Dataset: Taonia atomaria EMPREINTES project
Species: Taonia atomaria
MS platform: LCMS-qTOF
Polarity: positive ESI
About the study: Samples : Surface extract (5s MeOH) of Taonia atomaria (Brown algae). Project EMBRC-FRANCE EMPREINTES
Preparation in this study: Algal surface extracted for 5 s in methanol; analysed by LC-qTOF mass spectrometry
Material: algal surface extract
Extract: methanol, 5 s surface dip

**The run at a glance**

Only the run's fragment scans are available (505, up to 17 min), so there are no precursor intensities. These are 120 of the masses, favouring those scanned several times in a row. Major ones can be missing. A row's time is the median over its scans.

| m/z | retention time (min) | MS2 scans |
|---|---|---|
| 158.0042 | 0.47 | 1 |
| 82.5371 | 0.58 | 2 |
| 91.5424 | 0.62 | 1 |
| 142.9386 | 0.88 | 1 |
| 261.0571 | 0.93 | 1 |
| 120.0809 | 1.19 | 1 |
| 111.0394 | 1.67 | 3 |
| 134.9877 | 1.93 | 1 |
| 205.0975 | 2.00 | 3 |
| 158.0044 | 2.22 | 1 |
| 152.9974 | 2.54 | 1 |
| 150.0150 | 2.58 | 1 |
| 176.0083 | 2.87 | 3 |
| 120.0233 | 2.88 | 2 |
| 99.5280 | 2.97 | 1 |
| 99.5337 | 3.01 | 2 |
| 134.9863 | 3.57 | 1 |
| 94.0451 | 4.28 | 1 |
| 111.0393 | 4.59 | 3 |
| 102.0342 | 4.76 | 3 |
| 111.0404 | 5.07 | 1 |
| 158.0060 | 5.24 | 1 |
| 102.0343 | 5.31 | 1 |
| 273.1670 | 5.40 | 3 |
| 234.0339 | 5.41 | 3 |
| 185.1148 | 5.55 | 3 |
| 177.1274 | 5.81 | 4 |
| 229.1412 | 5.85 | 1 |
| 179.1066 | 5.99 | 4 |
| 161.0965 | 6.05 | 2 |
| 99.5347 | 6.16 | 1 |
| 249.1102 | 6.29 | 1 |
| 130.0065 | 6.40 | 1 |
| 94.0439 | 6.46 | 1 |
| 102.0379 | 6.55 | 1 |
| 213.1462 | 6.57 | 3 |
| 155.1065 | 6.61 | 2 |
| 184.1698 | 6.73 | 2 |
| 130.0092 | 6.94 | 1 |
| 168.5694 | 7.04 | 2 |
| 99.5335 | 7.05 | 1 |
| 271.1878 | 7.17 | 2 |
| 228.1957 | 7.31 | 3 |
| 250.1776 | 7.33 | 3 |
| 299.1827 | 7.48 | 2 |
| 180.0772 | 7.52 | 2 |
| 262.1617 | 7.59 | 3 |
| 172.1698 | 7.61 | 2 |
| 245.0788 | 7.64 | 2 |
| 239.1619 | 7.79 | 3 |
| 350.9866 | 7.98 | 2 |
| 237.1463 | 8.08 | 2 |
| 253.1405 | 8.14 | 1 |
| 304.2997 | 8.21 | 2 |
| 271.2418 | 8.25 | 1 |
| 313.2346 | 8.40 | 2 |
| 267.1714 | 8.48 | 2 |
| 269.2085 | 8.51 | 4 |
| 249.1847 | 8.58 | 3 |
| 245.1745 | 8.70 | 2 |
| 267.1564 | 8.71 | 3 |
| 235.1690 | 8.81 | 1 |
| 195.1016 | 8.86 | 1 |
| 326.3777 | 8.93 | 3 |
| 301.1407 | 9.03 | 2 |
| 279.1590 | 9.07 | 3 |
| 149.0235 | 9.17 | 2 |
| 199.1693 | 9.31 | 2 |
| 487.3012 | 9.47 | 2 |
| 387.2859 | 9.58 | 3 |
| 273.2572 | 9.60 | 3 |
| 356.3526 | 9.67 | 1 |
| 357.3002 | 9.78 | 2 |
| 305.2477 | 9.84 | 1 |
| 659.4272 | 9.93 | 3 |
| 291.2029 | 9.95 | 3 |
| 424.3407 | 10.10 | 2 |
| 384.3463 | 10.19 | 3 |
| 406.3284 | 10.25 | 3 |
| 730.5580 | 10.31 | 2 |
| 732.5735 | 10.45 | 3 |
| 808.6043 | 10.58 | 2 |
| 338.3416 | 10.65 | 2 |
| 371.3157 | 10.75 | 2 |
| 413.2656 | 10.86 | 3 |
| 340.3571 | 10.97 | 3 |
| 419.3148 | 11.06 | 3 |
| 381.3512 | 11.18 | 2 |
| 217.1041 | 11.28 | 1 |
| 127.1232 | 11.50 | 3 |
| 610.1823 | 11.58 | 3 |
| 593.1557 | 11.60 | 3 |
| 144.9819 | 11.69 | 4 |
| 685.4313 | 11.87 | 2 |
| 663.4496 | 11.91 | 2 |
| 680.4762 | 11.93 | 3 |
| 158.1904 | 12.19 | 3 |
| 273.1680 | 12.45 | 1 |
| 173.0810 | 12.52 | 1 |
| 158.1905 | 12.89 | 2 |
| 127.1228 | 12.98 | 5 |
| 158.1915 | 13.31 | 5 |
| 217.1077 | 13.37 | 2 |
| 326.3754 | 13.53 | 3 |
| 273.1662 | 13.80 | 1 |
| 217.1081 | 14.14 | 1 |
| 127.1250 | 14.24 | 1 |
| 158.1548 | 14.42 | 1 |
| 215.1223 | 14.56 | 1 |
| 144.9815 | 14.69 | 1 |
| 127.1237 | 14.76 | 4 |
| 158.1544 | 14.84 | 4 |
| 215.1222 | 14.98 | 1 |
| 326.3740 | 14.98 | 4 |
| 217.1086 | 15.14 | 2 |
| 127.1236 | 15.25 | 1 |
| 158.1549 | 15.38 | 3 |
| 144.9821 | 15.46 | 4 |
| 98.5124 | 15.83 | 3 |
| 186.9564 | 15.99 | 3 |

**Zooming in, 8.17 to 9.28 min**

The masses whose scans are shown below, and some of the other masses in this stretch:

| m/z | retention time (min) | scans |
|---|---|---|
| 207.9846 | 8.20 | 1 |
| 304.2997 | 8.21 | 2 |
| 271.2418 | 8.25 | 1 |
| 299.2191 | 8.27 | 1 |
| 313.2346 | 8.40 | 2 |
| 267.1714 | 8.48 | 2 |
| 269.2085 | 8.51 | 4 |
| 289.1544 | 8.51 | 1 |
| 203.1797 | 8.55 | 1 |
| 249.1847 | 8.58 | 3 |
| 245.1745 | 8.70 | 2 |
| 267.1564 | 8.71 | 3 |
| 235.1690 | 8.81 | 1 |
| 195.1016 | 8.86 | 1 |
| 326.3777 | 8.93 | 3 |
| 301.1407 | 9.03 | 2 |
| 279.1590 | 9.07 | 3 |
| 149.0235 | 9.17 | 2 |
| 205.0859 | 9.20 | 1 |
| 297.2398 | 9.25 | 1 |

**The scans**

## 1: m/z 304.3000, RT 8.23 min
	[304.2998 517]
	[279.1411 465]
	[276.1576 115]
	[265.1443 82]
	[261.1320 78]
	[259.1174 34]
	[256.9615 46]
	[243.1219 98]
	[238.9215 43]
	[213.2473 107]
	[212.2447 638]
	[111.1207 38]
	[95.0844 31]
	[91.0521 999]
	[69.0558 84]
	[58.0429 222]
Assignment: Composition C21H38N+; not identified further. This scan alone may not settle the call. Some main peaks are unassigned, so the spectrum may be mixed.

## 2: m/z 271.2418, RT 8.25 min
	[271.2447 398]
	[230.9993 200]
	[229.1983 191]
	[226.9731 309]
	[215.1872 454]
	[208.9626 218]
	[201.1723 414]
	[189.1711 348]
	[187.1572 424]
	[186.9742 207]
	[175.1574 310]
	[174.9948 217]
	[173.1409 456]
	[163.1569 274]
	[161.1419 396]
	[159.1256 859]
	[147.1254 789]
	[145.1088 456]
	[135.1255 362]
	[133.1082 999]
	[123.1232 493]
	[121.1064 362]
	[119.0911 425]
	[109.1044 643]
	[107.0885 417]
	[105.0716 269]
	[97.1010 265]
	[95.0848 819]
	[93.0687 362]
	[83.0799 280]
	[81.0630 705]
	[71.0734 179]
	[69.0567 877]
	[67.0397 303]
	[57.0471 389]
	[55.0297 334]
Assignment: Best ion formula, uncertain: C20H31+. This scan alone may not settle the call. Some main peaks are unassigned, so the spectrum may be mixed.

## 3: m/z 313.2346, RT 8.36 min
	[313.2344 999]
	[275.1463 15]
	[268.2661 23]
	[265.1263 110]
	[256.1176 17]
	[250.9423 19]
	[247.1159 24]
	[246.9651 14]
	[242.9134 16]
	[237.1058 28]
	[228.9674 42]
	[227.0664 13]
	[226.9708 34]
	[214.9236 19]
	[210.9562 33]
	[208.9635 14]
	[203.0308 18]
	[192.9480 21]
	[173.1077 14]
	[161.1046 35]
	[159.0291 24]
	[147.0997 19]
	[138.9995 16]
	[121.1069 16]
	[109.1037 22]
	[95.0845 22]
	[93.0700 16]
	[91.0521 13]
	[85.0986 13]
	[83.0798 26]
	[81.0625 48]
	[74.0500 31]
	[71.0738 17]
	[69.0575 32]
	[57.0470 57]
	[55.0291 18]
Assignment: By mass alone: 93.0700 C7H9+, 55.0291 C2H3N2+.

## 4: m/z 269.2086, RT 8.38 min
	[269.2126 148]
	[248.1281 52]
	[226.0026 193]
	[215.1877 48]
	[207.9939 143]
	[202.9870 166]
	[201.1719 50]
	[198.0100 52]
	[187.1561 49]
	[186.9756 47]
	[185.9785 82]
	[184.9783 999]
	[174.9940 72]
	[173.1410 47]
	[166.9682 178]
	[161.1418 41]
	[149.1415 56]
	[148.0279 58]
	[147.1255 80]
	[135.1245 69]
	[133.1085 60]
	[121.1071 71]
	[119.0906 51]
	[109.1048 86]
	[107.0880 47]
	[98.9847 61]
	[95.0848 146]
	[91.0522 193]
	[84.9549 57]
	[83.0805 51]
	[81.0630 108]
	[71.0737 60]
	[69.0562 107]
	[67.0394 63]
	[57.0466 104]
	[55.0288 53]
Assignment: Best ion formula, uncertain: C16H29O3+. The call may need more than this one scan. Some main peaks are unassigned, so the spectrum may be mixed.

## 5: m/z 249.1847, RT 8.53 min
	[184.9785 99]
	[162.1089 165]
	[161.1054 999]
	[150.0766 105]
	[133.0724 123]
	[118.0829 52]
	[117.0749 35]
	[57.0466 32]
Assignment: Best ion formula, uncertain: C16H25O2+. This scan alone may not settle the call. Some main peaks are unassigned, so the spectrum may be mixed.

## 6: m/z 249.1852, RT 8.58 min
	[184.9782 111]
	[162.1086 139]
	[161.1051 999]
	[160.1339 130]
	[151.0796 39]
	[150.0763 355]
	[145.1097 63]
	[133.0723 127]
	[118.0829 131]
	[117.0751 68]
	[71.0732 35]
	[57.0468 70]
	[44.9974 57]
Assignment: Best ion formula, uncertain: C16H25O2+. This scan alone may not settle the call. Some main peaks are unassigned, so the spectrum may be mixed.

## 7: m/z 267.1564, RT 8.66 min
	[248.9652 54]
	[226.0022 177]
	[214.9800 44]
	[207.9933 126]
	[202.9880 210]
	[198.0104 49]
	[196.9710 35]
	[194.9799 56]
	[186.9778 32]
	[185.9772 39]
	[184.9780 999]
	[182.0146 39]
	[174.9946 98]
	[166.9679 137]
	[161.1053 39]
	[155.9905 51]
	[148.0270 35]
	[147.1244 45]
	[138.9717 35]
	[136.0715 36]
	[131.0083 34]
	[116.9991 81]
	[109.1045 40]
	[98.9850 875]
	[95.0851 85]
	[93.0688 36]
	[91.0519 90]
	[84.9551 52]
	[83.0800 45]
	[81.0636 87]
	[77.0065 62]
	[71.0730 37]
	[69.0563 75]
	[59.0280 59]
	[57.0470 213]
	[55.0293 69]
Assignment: Best ion formula, uncertain: C13H24NaO4+. This ion alone may not settle the call. Some main peaks are unassigned, so the spectrum may be mixed.

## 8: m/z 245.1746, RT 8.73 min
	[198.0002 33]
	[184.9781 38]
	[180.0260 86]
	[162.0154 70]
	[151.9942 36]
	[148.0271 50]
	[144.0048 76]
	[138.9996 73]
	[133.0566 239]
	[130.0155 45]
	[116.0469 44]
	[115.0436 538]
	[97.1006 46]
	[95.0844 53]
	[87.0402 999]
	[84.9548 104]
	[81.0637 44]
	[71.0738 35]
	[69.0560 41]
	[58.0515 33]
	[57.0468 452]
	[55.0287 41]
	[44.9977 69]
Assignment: Best ion formula, uncertain: C13H25O4+. Some main peaks are unassigned, so the spectrum may be mixed.

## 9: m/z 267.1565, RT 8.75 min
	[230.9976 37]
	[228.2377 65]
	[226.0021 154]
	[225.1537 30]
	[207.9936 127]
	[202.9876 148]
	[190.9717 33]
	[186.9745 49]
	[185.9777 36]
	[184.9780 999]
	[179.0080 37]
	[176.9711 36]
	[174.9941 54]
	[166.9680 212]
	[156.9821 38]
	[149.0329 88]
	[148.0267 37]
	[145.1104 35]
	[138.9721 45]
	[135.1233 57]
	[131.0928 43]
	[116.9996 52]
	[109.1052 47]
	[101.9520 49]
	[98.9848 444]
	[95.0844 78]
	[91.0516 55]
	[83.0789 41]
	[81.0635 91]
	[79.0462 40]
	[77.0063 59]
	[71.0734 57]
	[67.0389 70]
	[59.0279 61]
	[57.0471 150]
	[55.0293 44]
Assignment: Best ion formula, uncertain: C13H24NaO4+. This ion alone may not settle the call. Some main peaks are unassigned, so the spectrum may be mixed.

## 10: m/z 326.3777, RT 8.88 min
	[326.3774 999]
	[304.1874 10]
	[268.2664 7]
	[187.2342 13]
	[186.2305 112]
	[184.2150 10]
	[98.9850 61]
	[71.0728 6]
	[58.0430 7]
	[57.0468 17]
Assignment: Best ion formula, uncertain: C22H48N+. This scan alone may not settle the call.

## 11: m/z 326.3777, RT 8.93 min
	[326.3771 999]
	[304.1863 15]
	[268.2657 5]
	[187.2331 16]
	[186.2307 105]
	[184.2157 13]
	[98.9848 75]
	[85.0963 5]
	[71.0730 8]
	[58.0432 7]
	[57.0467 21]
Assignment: Best ion formula, uncertain: C22H48N+. This scan alone may not settle the call.

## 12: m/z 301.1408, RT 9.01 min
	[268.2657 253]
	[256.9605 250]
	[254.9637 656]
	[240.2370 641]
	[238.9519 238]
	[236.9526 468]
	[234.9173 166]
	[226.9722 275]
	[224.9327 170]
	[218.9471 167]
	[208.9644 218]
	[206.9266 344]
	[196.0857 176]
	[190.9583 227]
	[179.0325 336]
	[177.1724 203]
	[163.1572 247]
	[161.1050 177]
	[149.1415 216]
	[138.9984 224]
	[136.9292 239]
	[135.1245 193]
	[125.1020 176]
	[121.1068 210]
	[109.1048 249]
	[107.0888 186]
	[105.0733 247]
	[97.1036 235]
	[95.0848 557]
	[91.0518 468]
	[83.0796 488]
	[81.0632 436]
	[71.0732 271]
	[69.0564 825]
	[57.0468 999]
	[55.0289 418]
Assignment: Best ion formula, uncertain: C16H22NaO4+. This scan alone may not settle the call. Some main peaks are unassigned, so the spectrum may be mixed.

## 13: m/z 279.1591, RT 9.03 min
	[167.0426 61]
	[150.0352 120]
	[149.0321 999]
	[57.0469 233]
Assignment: Best ion formula, uncertain: C16H23O4+. This scan alone may not settle the call. Some main peaks are unassigned, so the spectrum may be mixed.

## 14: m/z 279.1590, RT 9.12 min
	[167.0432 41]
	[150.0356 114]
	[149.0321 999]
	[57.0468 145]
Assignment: Best ion formula, uncertain: C16H23O4+. This scan alone may not settle the call. Some main peaks are unassigned, so the spectrum may be mixed.

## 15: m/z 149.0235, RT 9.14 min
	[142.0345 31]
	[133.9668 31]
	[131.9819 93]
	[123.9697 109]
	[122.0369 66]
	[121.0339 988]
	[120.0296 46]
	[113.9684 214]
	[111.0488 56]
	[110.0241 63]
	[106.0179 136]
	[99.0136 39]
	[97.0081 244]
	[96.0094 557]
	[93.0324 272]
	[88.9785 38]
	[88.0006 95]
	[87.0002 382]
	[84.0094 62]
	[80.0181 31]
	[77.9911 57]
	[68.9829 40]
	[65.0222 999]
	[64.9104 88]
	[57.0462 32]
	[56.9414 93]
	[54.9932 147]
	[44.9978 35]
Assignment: Precursor loses HNCO to 106.0179.

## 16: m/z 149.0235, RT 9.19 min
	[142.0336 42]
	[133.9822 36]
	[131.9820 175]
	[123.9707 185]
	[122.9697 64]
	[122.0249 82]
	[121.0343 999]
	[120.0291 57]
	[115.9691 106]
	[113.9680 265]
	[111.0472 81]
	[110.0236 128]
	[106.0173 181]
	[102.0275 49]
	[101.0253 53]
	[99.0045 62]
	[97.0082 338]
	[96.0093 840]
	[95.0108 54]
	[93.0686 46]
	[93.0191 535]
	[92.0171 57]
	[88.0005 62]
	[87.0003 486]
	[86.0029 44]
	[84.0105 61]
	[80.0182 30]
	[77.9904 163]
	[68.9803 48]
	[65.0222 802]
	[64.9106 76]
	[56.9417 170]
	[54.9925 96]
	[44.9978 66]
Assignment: Unknown.

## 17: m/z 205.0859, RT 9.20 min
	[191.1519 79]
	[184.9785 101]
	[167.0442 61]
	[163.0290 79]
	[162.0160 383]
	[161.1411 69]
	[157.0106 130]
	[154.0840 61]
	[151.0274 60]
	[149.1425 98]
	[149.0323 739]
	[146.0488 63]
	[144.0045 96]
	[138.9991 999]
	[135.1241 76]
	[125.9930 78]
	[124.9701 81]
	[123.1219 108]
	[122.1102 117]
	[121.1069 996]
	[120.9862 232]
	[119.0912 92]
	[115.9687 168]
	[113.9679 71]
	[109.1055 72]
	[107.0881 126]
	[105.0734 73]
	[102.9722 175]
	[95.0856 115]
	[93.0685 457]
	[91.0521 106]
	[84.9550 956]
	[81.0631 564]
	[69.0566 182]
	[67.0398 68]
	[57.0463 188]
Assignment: Best ion formula, uncertain: C12H13O3+. This scan alone may not settle the call. Some main peaks are unassigned, so the spectrum may be mixed.

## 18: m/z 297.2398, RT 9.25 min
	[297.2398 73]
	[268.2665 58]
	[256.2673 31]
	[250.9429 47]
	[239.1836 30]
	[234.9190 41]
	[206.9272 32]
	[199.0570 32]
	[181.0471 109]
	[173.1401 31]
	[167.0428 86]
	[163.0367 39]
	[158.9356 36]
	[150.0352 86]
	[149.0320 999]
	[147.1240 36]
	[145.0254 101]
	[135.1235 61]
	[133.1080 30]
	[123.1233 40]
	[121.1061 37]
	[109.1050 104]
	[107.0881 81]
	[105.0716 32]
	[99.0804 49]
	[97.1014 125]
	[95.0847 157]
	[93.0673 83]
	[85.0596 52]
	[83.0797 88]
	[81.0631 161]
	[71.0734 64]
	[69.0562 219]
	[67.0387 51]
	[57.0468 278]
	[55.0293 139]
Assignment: Best ion formula, uncertain: C18H33O3+. The call may need more than this one scan. Some main peaks are unassigned, so the spectrum may be mixed.

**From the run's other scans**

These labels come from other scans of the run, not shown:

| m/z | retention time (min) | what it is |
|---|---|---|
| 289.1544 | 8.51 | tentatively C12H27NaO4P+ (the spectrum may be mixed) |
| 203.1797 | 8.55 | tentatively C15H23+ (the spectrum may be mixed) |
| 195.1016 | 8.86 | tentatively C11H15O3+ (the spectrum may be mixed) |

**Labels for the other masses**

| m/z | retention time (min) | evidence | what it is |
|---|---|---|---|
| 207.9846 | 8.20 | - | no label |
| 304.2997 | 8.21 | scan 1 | probably C21H38N+ (the spectrum may be mixed) |
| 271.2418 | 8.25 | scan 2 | tentatively C20H31+ (the spectrum may be mixed) |
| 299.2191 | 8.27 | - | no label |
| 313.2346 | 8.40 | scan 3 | no label |
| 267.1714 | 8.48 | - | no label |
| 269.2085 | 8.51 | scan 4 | tentatively C16H29O3+ (the spectrum may be mixed) |
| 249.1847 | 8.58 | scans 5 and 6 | tentatively C16H25O2+ (the spectrum may be mixed) |
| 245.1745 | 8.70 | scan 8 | tentatively C13H25O4+ (the spectrum may be mixed) |
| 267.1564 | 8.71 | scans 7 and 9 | tentatively C13H24NaO4+ (the spectrum may be mixed) |
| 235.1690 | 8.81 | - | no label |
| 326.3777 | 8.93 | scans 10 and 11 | tentatively C22H48N+ |
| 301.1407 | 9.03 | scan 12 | tentatively C16H22NaO4+ (the spectrum may be mixed) |
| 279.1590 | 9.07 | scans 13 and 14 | tentatively C16H23O4+ (the spectrum may be mixed) |
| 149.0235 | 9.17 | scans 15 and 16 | no label |
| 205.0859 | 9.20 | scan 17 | tentatively C12H13O3+ (the spectrum may be mixed) |
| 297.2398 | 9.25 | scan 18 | tentatively C18H33O3+ (the spectrum may be mixed) |